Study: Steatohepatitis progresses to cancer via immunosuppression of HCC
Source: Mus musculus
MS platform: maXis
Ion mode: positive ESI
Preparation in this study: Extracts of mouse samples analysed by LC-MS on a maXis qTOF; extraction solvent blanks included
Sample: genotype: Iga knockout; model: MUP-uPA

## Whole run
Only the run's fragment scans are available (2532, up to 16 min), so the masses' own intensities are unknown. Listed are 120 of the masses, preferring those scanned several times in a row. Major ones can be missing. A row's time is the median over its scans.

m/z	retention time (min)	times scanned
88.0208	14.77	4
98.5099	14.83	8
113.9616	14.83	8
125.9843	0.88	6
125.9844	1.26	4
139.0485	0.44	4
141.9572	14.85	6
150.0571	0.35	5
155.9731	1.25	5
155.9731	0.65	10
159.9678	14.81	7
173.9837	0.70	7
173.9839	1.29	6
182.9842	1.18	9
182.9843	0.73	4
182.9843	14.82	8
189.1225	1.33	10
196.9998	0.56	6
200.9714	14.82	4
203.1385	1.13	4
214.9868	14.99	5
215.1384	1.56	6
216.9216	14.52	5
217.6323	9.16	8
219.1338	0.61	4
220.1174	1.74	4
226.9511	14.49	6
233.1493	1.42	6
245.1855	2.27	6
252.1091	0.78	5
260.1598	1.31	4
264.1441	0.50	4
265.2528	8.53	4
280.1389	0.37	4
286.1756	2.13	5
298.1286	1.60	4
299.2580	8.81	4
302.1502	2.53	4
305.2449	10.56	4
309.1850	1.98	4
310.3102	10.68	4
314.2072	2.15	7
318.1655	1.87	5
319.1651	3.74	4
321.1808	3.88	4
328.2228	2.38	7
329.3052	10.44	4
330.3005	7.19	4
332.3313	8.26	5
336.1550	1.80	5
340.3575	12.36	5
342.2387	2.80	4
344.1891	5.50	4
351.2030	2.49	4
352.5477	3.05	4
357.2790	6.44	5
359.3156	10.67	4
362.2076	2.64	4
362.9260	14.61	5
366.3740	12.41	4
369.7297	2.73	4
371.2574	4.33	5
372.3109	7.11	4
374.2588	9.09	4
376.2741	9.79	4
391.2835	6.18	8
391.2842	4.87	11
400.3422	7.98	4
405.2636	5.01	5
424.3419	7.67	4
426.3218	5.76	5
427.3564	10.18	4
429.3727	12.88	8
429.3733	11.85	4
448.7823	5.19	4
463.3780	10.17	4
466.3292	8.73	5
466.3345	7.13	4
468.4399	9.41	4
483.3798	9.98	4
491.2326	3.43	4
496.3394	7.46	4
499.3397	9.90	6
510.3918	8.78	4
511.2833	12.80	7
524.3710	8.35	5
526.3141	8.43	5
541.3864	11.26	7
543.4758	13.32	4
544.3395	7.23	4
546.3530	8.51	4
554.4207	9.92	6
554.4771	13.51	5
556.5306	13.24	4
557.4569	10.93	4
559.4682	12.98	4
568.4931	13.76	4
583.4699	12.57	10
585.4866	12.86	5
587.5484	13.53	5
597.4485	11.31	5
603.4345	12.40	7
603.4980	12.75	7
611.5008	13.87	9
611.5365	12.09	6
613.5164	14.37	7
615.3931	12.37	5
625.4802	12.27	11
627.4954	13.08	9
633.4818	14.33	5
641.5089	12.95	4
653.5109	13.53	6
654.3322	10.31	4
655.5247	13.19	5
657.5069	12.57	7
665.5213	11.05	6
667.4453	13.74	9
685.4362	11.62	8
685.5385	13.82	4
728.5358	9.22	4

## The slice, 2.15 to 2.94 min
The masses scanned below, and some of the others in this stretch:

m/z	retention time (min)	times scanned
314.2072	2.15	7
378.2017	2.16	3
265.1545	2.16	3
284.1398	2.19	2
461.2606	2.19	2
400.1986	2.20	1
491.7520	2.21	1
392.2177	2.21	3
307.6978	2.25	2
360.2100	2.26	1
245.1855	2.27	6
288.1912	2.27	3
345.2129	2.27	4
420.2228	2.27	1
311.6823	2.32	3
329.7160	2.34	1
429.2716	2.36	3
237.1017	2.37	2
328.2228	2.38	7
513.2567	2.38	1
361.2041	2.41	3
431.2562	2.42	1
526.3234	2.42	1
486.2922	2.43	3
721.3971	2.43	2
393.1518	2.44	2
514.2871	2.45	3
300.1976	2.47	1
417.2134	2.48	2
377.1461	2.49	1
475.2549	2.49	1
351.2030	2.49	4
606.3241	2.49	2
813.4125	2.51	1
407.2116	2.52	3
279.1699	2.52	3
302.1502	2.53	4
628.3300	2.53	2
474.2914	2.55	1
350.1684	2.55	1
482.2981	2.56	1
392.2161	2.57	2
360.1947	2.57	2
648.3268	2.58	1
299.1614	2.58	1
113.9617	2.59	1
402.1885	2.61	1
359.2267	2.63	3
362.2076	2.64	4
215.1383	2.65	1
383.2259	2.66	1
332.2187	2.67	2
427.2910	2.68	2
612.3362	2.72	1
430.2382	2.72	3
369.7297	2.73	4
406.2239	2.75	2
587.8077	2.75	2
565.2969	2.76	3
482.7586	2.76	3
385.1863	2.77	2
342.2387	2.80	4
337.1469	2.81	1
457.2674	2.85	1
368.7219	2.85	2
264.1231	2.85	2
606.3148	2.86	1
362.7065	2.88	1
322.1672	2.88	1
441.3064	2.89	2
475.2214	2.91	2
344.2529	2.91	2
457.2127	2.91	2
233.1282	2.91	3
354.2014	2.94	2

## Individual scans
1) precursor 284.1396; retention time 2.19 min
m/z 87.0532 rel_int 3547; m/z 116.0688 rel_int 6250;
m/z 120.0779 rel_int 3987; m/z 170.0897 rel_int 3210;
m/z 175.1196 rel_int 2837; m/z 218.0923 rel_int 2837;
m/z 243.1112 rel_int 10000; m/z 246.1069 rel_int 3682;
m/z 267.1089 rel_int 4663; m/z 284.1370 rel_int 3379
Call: Tentative composition C16H18N3O2+. Some main peaks are unassigned, so the spectrum may be mixed.

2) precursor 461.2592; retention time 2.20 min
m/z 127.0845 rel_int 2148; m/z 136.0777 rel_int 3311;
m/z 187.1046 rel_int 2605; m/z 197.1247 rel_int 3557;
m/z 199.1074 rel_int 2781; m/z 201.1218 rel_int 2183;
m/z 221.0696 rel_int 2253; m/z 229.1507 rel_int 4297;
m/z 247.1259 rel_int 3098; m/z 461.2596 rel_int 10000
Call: Likely formula C20H36N4O8 ([M+H]+, ion C20H37N4O8+). This scan alone may not settle the call. Confidence 0.86.
Peak assignments:
461.2596: C20H37N4O8+ (precursor)
221.0696: C14H9N2O+
201.1218: C9H17N2O3+
199.1074: C9H15N2O3+
197.1247: C5H17N4O4+

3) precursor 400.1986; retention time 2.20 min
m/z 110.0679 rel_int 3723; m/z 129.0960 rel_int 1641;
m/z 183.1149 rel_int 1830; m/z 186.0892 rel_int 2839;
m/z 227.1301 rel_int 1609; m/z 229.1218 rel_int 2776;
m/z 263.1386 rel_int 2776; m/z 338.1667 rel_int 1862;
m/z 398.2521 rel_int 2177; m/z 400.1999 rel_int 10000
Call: Tentative composition C20H26N5O4+. This scan alone may not settle the call.

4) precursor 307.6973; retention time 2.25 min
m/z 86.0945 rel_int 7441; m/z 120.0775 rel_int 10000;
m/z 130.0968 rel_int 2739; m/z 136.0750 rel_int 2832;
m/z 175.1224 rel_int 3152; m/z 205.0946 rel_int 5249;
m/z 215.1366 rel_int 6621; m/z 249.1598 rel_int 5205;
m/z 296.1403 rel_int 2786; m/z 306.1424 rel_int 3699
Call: Not annotated.

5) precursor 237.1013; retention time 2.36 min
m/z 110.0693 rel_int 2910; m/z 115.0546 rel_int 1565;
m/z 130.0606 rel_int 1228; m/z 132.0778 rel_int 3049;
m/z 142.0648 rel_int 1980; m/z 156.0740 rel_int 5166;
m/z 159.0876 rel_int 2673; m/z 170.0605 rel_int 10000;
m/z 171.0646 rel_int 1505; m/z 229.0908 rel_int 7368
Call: Low-mass fragments fit 142.0648 C10H8N+, 115.0546 C9H7+.

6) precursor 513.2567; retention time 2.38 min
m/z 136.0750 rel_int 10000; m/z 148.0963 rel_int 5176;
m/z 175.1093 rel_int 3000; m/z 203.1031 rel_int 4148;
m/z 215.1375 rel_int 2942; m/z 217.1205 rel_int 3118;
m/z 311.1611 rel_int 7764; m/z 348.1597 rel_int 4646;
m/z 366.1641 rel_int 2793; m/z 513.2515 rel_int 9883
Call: Low-mass fragments fit 148.0963 C6H14NO3+.

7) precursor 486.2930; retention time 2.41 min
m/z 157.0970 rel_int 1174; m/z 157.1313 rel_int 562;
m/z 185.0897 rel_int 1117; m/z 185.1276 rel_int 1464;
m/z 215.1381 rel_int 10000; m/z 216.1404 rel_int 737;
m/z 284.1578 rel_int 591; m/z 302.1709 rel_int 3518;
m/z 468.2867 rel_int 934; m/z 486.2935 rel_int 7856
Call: Likely formula C22H39N5O7 ([M+H]+, ion C22H40N5O7+). Confidence 0.97. Likely class: Polypeptides.
Ranked candidates for C22H39N5O7 [M+H]+:
0.09 CC(C)CC(N)C(=O)NC(C)C(=O)NC(CO)C(=O)N1CCCC1C(=O)NC(C(=O)O)C(C)C (in silico)
0.03 CC(C)CC(NC(=O)C(C)N)C(=O)NC(CO)C(=O)N1CCCC1C(=O)NC(C(=O)O)C(C)C (in silico)
0.88 not listed
Peak assignments:
486.2935: C22H40N5O7+ (precursor)
302.1709: C13H24N3O5+
215.1381: C10H19N2O3+
185.1276: C9H17N2O2+
185.0897: C6H11N5O2+•
157.0970: C7H13N2O2+

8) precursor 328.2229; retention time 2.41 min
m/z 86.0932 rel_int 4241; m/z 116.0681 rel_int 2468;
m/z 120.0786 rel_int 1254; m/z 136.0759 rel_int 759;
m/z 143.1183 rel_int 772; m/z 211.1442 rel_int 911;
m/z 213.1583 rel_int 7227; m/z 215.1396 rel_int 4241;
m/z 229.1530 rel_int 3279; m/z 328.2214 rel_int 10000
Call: Likely formula C16H29N3O4 ([M+H]+, ion C16H30N3O4+). Confidence 0.94. Likely class: Carboxylic acids and derivatives.
Ranked candidates for C16H29N3O4 [M+H]+:
0.06 Leu-Val-Pro, CC(C)CC(N)C(=O)NC(C(=O)N1CCCC1C(=O)O)C(C)C
0.04 Ile-Val-Pro, CCC(C)C(N)C(=O)NC(C(=O)N1CCCC1C(=O)O)C(C)C
0.03 Val-Leu-Pro, CC(C)CC(NC(=O)C(N)C(C)C)C(=O)N1CCCC1C(=O)O
0.87 not listed
Peak assignments:
229.1530: C11H21N2O3+
215.1396: C10H19N2O3+
213.1583: C11H21N2O2+
211.1442: C11H19N2O2+
143.1183: C7H15N2O+
136.0759: C8H10NO+

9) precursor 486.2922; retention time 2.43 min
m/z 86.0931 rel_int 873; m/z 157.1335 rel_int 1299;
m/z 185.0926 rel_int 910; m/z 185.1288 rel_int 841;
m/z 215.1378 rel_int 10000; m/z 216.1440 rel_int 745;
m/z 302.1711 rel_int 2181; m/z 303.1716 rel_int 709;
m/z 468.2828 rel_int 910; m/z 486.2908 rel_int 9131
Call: Likely formula C22H39N5O7 ([M+H]+, ion C22H40N5O7+). Confidence 0.97. Likely class: Polypeptides.
Ranked candidates for C22H39N5O7 [M+H]+:
0.09 CC(C)CC(N)C(=O)NC(C)C(=O)NC(CO)C(=O)N1CCCC1C(=O)NC(C(=O)O)C(C)C (in silico)
0.03 CC(C)CC(NC(=O)C(C)N)C(=O)NC(CO)C(=O)N1CCCC1C(=O)NC(C(=O)O)C(C)C (in silico)
0.88 not listed
Peak assignments:
486.2908: C22H40N5O7+ (precursor)
468.2828: C22H38N5O6+
302.1711: C13H24N3O5+
215.1378: C10H19N2O3+
185.1288: C9H17N2O2+
185.0926: C8H13N2O3+
157.1335: C8H17N2O+

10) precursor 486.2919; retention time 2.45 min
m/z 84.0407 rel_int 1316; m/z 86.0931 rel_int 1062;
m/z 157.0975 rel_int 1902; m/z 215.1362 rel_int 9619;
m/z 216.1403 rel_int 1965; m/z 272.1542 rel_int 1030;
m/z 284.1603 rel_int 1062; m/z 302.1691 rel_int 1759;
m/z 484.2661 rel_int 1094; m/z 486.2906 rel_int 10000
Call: Likely formula C22H39N5O7 ([M+H]+, ion C22H40N5O7+). Confidence 0.93. Likely class: Polypeptides. This scan alone may not settle the call.
Ranked candidates for C22H39N5O7 [M+H]+:
0.08 CC(C)CC(N)C(=O)NC(C)C(=O)NC(CO)C(=O)N1CCCC1C(=O)NC(C(=O)O)C(C)C (in silico)
0.03 CC(C)CC(NC(=O)C(C)N)C(=O)NC(CO)C(=O)N1CCCC1C(=O)NC(C(=O)O)C(C)C (in silico)
0.89 not listed
Peak assignments:
486.2906: C22H40N5O7+ (precursor)
302.1691: C13H24N3O5+
284.1603: C13H22N3O4+
157.0975: C7H13N2O2+

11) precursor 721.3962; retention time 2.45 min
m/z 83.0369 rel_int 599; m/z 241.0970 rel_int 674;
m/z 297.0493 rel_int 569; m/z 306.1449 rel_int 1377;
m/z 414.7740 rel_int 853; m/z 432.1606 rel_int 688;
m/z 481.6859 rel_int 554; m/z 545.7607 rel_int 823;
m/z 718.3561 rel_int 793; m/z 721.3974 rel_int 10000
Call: Tentative composition C43H53N4O6+.

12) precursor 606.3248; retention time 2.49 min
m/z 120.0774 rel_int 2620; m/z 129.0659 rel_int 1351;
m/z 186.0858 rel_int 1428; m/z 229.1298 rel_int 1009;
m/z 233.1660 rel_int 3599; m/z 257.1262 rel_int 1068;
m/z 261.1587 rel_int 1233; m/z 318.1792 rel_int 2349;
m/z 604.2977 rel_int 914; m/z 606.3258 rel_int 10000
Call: Likely formula C28H43N7O8 ([M+H]+, ion C28H44N7O8+). Confidence 0.95.
Peak assignments:
606.3258: C28H44N7O8+ (precursor)
261.1587: C15H21N2O2+
233.1660: C14H21N2O+
229.1298: C9H17N4O3+
129.0659: C5H9N2O2+
120.0774: C3H10N3O2+

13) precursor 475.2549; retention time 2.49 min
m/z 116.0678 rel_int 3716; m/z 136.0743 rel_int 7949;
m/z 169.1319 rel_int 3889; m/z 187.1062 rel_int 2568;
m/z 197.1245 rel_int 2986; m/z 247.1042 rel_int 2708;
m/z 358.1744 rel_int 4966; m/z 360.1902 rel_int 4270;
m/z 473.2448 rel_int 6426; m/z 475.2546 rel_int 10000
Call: Tentative composition C21H39N4O6S+. This scan alone may not settle the call. Confidence 0.61.
Ranked candidates for C21H38N4O6S [M+H]+:
0.11 CC(C)CC(NC(=O)C(N)CCS(C)=O)C(=O)NC(C(=O)N1CCCC1C(=O)O)C(C)C (in silico)
0.89 not listed
Peak assignments:
475.2546: C21H39N4O6S+ (precursor)
360.1902: C19H26N3O4+
247.1042: C8H15N4O5+
197.1245: C5H17N4O4+
187.1062: C8H15N2O3+
136.0743: C6H8N4+•

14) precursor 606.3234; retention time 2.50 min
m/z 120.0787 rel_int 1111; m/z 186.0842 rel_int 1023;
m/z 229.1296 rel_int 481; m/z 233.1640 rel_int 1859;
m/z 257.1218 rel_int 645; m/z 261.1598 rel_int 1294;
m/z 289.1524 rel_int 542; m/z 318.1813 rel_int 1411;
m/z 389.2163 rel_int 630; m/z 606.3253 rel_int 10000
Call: Tentative composition C28H44N7O8+. Confidence 0.80.
Ranked candidates for C28H43N7O8 [M+H]+:
0.11 CC(C)CC(NC(=O)C(N)Cc1ccccc1)C(=O)NC(CCC(N)=O)C(=O)NCC(=O)NC(C)C(=O)NC(C)C(=O)O (in silico)
0.06 CC(C)CC(NC(=O)C(C)NC(=O)C(N)Cc1ccccc1)C(=O)NCC(=O)NC(CCC(=O)O)C(=O)NC(C)C(N)=O
0.83 not listed
Peak assignments:
318.1813: C17H24N3O3+
261.1598: C15H21N2O2+
233.1640: C14H21N2O+
229.1296: C9H17N4O3+

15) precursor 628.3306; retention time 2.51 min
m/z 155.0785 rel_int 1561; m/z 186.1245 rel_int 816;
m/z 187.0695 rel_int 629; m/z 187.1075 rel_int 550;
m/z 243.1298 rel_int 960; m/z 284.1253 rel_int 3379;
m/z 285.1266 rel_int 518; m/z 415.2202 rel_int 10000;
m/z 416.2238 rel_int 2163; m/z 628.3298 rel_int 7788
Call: Likely formula C27H45N7O10 ([M+H]+, ion C27H46N7O10+). Confidence 0.97.
Ranked candidates for C27H45N7O10 [M+H]+:
0.08 CCC(C)C(NC(=O)C(CCC(=O)O)NC(=O)CNC(=O)C1CCCN1C(=O)C(NC(=O)C(N)CC(N)=O)C(C)C)C(=O)O (in silico)
0.03 CC(C)CC(NC(=O)C(CCC(=O)O)NC(=O)CNC(=O)C1CCCN1C(=O)C(NC(=O)C(N)CC(N)=O)C(C)C)C(=O)O (in silico)
0.89 not listed
Peak assignments:
628.3298: C27H46N7O10+ (precursor)
243.1298: C6H19N4O6+
187.1075: C8H15N2O3+

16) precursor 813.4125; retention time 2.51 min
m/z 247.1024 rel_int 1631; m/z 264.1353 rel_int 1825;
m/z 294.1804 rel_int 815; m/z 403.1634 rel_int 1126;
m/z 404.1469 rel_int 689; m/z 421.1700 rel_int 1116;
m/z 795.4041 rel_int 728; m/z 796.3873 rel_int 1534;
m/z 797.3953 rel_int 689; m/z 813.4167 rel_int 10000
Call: Precursor loses NH3 to 796.3873, H2O to 795.4041.

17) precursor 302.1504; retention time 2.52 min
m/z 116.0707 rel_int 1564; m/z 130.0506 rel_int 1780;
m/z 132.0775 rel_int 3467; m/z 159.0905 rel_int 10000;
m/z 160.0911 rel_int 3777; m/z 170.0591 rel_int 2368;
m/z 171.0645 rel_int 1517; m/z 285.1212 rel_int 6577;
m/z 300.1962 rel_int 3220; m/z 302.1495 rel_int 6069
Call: trp-pro, NC(Cc1c[nH]c2ccccc12)C(=O)N1CCCC1C(=O)O or a close isomer (C16H19N3O3, [M+H]+). Confidence 0.93. Likely class: Carboxylic acids and derivatives.
Peak assignments:
302.1495: C16H20N3O3+ (precursor)
285.1212: C16H17N2O3+
171.0645: C6H9N3O3+•
170.0591: C11H8NO+
159.0905: C10H11N2+
132.0775: C4H10N3O2+
130.0506: C5H8NO3+
116.0707: C5H10NO2+

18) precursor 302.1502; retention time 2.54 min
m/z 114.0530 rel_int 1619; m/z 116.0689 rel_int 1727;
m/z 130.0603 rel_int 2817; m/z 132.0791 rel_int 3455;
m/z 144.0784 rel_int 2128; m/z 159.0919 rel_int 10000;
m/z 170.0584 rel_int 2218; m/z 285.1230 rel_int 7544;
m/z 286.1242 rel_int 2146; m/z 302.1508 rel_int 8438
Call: trp-pro, NC(Cc1c[nH]c2ccccc12)C(=O)N1CCCC1C(=O)O or a close isomer (C16H19N3O3, [M+H]+). Confidence 0.93. Likely class: Carboxylic acids and derivatives.
Peak assignments:
302.1508: C16H20N3O3+ (precursor)
285.1230: C16H17N2O3+
159.0919: C10H11N2+
130.0603: C4H8N3O2+

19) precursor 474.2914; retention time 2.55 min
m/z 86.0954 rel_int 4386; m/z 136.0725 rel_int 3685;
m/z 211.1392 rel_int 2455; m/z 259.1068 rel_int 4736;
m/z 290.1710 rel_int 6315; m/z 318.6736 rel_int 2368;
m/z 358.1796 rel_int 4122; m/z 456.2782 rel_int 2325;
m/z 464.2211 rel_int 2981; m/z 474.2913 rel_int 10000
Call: Low-mass fragments fit 86.0954 C5H12N+. Often a marker: 86.0954 (leucine or isoleucine immonium); isomers are possible.

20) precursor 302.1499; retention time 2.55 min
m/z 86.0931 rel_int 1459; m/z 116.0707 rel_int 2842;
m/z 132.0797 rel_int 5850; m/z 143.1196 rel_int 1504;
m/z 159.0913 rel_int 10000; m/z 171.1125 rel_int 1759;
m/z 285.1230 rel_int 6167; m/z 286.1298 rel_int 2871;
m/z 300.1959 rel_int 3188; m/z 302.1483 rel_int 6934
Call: [M+H]+ of C16H19N3O3; a weak lead is trp-pro, NC(Cc1c[nH]c2ccccc12)C(=O)N1CCCC1C(=O)O or something close to it. Confidence 0.52. Likely class: Carboxylic acids and derivatives.
Peak assignments:
302.1483: C16H20N3O3+ (precursor)
286.1298: C16H18N2O3+•
285.1230: C16H17N2O3+
171.1125: C8H15N2O2+
159.0913: C10H11N2+
132.0797: C9H10N+
116.0707: C5H10NO2+

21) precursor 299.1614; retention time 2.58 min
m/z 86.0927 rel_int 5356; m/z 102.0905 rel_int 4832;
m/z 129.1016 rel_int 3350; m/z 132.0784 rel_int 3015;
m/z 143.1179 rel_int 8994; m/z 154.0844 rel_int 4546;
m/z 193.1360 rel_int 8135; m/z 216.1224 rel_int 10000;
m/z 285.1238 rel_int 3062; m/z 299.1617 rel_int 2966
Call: Unassigned.

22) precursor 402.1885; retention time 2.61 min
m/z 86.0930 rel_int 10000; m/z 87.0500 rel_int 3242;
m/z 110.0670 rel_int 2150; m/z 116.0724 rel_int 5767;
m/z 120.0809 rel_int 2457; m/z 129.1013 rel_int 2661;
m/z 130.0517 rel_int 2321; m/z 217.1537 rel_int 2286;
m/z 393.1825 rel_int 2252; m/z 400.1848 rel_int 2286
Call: Low-mass fragments fit 120.0809 C8H10N+. Often a marker: 120.0809 (phenylalanine immonium); isomers are possible.

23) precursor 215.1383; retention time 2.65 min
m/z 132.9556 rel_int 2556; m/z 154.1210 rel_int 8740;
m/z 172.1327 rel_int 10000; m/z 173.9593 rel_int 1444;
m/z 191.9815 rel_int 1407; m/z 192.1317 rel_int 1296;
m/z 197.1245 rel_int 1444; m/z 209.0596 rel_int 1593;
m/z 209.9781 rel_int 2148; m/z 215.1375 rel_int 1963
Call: Likely formula C10H18N2O3 ([M+H]+, ion C10H19N2O3+). Some main peaks are unassigned, so the spectrum may be mixed.

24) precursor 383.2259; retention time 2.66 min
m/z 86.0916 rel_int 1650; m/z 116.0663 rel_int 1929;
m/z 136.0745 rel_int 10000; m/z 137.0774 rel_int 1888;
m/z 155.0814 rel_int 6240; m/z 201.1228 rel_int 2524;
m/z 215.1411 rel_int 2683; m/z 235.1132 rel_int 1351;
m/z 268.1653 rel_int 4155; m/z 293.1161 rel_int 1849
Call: Tentative composition C18H31N4O5+. This scan alone may not settle the call. Confidence 0.71.
Ranked candidates for C18H30N4O5 [M+H]+:
0.12 CCC(C)C(NC(=O)C1CCCN1C(=O)CN)C(=O)N1CCCC1C(=O)O
0.03 CC(C)CC(NC(=O)C1CCCN1C(=O)CN)C(=O)N1CCCC1C(=O)O (in silico)
0.85 not listed
Peak assignments:
268.1653: C13H22N3O3+
215.1411: C13H17N3+•
201.1228: C9H17N2O3+
155.0814: C7H11N2O2+

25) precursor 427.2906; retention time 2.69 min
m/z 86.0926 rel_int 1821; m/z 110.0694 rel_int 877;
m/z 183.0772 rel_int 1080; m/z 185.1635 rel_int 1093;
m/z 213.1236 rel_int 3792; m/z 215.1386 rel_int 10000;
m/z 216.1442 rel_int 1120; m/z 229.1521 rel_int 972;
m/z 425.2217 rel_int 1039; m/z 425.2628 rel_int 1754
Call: Tentative composition C21H39N4O5+. Confidence 0.59.
Ranked candidates for C21H38N4O5 [M+H]+:
0.21 CC(C)CC(NC(=O)C(N)C(C)C)C(=O)N1CCCC1C(=O)NC(C(=O)O)C(C)C
0.03 CCC(C)C(N)C(=O)NC(C(=O)N1CCCC1C(=O)NC(C(=O)O)C(C)C)C(C)C (in silico)
0.76 not listed
Peak assignments:
215.1386: C10H19N2O3+
213.1236: C10H17N2O3+
185.1635: C10H21N2O+
183.0772: C8H11N2O3+

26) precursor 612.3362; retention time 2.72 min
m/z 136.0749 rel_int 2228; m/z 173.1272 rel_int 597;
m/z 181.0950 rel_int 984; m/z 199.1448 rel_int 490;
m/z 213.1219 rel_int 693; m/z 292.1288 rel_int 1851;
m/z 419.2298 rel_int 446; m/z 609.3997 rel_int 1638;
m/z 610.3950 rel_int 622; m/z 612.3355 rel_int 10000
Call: Tentative composition C30H47N5NaO7+. This ion alone may not settle the call. Confidence 0.81.
Peak assignments:
612.3355: C30H47N5NaO7+ (precursor)
181.0950: C7H14N2NaO2+
136.0749: C8H10NO+

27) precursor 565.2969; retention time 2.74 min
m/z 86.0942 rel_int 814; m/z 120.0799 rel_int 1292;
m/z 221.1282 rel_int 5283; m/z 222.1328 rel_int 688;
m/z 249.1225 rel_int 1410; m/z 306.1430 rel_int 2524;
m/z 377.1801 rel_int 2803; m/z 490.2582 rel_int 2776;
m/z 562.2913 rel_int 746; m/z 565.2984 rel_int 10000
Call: Likely formula C26H40N6O8 ([M+H]+, ion C26H41N6O8+). Confidence 0.90.
Peak assignments:
249.1225: C13H17N2O3+
221.1282: C12H17N2O2+
120.0799: C8H10N+

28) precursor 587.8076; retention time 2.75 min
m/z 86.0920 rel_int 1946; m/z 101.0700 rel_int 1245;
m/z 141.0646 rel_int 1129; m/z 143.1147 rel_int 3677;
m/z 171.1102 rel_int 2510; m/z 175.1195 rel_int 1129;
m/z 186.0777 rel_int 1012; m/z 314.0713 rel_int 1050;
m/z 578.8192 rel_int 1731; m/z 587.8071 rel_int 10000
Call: Low-mass fragments fit 101.0700 C4H9N2O+.

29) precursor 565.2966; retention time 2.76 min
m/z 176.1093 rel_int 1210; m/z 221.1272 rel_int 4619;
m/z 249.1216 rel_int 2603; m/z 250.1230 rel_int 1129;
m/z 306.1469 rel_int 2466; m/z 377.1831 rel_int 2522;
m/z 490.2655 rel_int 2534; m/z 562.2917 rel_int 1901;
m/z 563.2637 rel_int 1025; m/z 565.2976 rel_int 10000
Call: Likely formula C26H40N6O8 ([M+H]+, ion C26H41N6O8+). Confidence 0.92. Likely class: Polypeptides. This scan alone may not settle the call.
Peak assignments:
565.2976: C26H41N6O8+ (precursor)
490.2655: C24H36N5O6+
221.1272: C12H17N2O2+

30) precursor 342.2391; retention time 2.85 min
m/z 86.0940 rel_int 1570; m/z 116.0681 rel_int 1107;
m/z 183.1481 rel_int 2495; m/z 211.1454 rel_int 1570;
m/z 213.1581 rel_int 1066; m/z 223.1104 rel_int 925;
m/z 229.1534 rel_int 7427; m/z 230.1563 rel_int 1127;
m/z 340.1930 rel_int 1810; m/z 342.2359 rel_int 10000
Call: Likely formula C17H31N3O4 ([M+H]+, ion C17H32N3O4+). Confidence 0.93.
Peak assignments:
342.2359: C17H32N3O4+ (precursor)
229.1534: C11H21N2O3+
213.1581: C11H21N2O2+
211.1454: C11H19N2O2+
183.1481: C10H19N2O+

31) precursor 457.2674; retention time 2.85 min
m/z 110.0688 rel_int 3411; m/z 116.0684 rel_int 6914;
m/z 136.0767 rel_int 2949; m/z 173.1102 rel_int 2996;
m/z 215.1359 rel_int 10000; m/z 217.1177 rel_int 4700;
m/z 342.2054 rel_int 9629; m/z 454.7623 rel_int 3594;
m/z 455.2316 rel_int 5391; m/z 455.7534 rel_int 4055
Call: Tentative composition C21H37N4O7+. This scan alone may not settle the call.

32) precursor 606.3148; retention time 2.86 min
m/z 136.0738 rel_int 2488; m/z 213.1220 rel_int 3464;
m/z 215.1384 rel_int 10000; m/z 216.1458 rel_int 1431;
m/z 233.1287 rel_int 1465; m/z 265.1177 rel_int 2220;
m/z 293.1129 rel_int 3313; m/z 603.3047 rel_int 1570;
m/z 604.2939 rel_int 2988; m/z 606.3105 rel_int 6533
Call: Likely formula C29H43N5O9 ([M+H]+, ion C29H44N5O9+). This scan alone may not settle the call. Confidence 0.70.
Peak assignments:
606.3105: C29H44N5O9+ (precursor)
293.1129: C14H17N2O5+
265.1177: C13H17N2O4+
233.1287: C13H17N2O2+
216.1458: C8H18N5O2+
215.1384: C10H19N2O3+

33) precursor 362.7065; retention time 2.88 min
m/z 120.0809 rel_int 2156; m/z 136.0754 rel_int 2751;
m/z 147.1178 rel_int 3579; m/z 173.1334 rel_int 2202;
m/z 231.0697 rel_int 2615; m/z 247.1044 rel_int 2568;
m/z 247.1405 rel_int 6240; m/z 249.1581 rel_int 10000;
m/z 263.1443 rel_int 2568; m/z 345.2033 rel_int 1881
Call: Low-mass fragments fit 147.1178 C11H15+, 120.0809 C8H10N+. Often a marker: 120.0809 (phenylalanine immonium); isomers are possible.

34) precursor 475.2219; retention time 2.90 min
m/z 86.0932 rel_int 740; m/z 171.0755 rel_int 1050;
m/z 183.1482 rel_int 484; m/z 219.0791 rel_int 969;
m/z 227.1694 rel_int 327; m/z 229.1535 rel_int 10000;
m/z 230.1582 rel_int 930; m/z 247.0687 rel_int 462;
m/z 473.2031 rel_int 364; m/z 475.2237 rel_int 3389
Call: Likely formula C20H34N4O7S ([M+H]+, ion C20H35N4O7S+). Confidence 0.94.
Ranked candidates for C20H34N4O7S [M+H]+:
0.12 CCC(C)C(NC(=O)C1CCCN1C(=O)C(CCSC)NC(=O)C(N)CC(=O)O)C(=O)O (in silico)
0.04 CSCCC(NC(=O)C(N)CC(=O)O)C(=O)N1CCCC1C(=O)NC(CC(C)C)C(=O)O (in silico)
0.84 not listed
Peak assignments:
475.2237: C20H35N4O7S+ (precursor)
229.1535: C11H21N2O3+
183.1482: C10H19N2O+
171.0755: C7H11N2O3+

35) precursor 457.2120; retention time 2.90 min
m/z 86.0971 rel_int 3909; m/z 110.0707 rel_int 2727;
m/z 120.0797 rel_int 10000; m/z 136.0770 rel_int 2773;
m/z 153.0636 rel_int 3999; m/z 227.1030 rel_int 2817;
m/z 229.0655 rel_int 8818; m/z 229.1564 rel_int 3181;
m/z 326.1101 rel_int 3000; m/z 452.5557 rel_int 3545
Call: Low-mass fragments fit 110.0707 C5H8N3+, 86.0971 C5H12N+. Often a marker: 110.0707 (histidine immonium), 86.0971 (leucine or isoleucine immonium); isomers are possible.

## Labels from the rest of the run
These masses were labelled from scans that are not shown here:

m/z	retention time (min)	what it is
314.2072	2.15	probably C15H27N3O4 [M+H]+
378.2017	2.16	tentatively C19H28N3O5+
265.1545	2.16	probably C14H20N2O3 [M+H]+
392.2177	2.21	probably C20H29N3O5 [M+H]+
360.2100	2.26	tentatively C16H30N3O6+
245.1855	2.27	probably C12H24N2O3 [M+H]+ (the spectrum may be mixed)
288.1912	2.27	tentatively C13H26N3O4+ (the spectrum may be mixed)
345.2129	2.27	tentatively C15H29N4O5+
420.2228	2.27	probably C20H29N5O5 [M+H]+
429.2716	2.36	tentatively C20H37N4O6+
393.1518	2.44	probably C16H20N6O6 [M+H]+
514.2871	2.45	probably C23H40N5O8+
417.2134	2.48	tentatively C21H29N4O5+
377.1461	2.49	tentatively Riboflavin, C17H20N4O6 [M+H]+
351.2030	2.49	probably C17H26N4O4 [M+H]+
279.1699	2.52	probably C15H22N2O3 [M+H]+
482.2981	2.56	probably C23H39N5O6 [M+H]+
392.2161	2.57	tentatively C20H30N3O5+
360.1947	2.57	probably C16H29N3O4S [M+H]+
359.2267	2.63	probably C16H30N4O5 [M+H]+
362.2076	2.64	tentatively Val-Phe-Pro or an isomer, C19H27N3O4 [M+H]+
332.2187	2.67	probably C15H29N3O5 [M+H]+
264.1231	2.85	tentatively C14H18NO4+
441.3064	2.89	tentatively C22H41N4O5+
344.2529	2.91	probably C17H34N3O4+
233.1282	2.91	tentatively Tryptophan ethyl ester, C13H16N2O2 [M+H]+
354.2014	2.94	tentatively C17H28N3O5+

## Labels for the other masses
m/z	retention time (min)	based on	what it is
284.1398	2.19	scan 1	tentatively C16H18N3O2+ (the spectrum may be mixed)
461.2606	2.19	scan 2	probably C20H36N4O8 [M+H]+
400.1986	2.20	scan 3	tentatively C20H26N5O4+
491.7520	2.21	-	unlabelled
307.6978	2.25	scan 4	unlabelled
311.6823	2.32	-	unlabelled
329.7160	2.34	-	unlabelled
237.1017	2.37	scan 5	unlabelled
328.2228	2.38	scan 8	probably C16H29N3O4 [M+H]+
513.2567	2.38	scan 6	unlabelled
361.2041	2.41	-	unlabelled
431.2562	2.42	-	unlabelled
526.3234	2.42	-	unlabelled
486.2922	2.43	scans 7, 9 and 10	probably C22H39N5O7 [M+H]+
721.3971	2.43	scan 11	tentatively C43H53N4O6+
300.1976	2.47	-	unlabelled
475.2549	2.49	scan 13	tentatively C21H39N4O6S+
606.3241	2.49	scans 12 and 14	probably C28H43N7O8 [M+H]+
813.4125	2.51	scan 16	unlabelled
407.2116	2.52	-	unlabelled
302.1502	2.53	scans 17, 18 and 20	trp-pro or an isomer, C16H19N3O3 [M+H]+
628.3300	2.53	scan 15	probably C27H45N7O10 [M+H]+
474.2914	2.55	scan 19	unlabelled
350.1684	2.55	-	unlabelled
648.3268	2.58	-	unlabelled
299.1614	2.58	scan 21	unlabelled
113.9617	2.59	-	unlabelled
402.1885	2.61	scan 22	unlabelled
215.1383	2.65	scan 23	probably C10H18N2O3 [M+H]+ (the spectrum may be mixed)
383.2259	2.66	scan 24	tentatively C18H31N4O5+
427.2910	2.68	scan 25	tentatively C21H39N4O5+
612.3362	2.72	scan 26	tentatively C30H47N5NaO7+
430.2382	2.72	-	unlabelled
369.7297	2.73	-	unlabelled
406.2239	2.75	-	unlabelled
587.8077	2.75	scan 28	unlabelled
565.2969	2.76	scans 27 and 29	probably C26H40N6O8 [M+H]+
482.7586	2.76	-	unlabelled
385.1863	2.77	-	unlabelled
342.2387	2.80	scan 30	probably C17H31N3O4 [M+H]+
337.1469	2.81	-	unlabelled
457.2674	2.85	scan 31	tentatively C21H37N4O7+
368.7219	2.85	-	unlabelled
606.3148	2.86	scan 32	probably C29H43N5O9 [M+H]+
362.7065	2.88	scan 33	unlabelled
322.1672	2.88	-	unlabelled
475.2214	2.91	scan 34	probably C20H34N4O7S [M+H]+
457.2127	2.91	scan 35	unlabelled